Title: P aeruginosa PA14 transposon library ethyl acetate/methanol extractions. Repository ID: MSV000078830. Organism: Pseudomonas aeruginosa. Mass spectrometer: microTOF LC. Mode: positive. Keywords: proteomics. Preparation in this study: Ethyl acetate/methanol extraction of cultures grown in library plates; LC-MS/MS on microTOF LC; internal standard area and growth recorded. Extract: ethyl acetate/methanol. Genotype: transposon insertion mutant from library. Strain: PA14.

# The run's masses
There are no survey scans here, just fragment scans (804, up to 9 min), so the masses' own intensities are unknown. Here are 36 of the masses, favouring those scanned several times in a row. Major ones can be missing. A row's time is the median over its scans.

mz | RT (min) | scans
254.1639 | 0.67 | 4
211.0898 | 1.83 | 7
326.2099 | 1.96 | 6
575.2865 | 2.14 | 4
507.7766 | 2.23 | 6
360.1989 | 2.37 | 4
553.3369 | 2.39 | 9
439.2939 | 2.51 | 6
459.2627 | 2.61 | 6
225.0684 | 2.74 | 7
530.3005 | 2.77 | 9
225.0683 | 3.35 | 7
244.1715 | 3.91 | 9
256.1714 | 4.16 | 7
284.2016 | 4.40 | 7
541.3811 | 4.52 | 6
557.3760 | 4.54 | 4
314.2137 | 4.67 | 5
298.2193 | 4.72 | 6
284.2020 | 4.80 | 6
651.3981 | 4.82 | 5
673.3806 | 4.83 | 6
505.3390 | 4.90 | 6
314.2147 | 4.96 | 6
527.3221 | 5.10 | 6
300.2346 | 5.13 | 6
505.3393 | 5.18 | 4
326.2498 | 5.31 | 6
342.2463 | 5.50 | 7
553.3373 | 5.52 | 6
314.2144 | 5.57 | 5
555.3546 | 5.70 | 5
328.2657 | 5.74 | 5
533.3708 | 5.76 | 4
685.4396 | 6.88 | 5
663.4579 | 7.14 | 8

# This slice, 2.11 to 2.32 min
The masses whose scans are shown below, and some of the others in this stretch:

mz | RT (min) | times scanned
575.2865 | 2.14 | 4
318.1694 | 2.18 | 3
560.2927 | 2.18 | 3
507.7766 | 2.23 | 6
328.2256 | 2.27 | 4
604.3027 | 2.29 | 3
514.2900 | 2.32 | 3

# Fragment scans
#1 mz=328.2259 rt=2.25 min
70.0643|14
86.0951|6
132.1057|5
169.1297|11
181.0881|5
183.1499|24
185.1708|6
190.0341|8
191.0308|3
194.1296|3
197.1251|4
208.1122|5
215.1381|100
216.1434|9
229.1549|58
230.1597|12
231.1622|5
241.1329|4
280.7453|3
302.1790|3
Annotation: Best ion formula, uncertain: C16H30N3O4+. A better scan would help confirm this.
Peak formulas, by exact mass:
  70.0643 = C4H8N+
  86.0951 = C5H12N+
  183.1499 = C10H19N2O+
  215.1381 = C10H19N2O3+
  229.1549 = C11H21N2O3+
Candidates for C16H29N3O4 [M+H]+, with the chance of each:
  CCC(C)C(NC(=O)C1CCCN1C(=O)C(N)C(C)C)C(=O)O: 0.14
  Diprotin B, CC(C)CC(NC(=O)C1CCCN1C(=O)C(N)C(C)C)C(=O)O: 0.11
  Ile-Pro-Val, CCC(C)C(N)C(=O)N1CCCC1C(=O)NC(C(=O)O)C(C)C: 0.10
  Val-Ile-Pro, CCC(C)C(NC(=O)C(N)C(C)C)C(=O)N1CCCC1C(=O)O: 0.03
  none of these: 0.62

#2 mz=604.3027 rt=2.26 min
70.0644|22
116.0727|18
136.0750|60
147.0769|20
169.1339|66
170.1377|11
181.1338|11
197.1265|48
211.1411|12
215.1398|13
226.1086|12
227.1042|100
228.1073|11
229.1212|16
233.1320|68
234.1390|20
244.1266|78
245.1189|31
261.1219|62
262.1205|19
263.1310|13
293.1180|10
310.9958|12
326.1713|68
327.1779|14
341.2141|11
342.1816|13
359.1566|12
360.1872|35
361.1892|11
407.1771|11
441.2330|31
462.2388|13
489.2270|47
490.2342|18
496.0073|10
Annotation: Likely formula C29H41N5O9 ([M+H]+, ion C29H42N5O9+). Likely class: Polypeptides. A better scan would help confirm this.
Peak formulas, by exact mass:
  70.0644 = C4H8N+
  136.0750 = C8H10NO+
  147.0769 = C5H11N2O3+
  169.1339 = C9H17N2O+
  181.1338 = C10H17N2O+
  211.1411 = C6H19N4O4+
  215.1398 = C10H19N2O3+
  229.1212 = C15H17O2+
  233.1320 = C18H17+
  245.1189 = C15H17O3+
  263.1310 = C16H15N4+
  293.1180 = C19H17O3+
  342.1816 = C19H24N3O3+
  360.1872 = C14H26N5O6+
  489.2270 = C25H33N2O8+
Candidates for C29H41N5O9 [M+H]+, with the chance of each:
  beta-casochemotide-1, CC(C)C(NC(=O)C1CCCN1C(=O)C(N)Cc1ccc(O)cc1)C(=O)NC(CCC(=O)O)C(=O)N1CCCC1C(=O)O: 0.37
  none of these: 0.63

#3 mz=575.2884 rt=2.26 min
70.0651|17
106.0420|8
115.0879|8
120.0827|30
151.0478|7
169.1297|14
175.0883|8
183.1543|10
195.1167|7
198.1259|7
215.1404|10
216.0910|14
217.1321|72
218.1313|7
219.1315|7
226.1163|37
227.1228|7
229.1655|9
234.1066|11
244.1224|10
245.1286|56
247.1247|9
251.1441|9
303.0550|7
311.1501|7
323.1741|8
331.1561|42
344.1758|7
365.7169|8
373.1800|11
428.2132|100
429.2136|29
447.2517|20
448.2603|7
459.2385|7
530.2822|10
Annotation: Tentatively NC(=O)CCC(NC(=O)C1CCCN1C(=O)C1CCCN1C(=O)C(N)Cc1ccccc1)C(=O)NC(CO)C(=O)O or a related isomer (C27H38N6O8, [M+H]+). A better scan would help confirm this.
Peak formulas, by exact mass:
  70.0651 = C4H8N+
  115.0879 = C5H11N2O+
  175.0883 = C10H11N2O+
  195.1167 = C15H15+
  229.1655 = C10H21N4O2+
  234.1066 = C8H16N3O5+
  244.1224 = C5H18N5O6+
  245.1286 = C14H17N2O2+
  247.1247 = C17H15N2+
  344.1758 = C10H26N5O8+
  448.2603 = C22H34N5O5+

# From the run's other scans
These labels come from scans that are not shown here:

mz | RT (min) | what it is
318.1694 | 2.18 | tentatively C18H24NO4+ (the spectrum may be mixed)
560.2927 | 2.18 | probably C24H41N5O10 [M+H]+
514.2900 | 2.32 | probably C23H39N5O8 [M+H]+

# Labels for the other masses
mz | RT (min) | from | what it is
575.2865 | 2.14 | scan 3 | tentatively NC(=O)CCC(NC(=O)C1CCCN1C(=O)C1CCCN1C(=O)C(N)Cc1ccccc1)C(=O)NC(CO)C(=O)O or an isomer, C27H38N6O8 [M+H]+
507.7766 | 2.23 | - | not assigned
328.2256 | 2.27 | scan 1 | tentatively C16H30N3O4+
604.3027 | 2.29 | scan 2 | probably C29H41N5O9 [M+H]+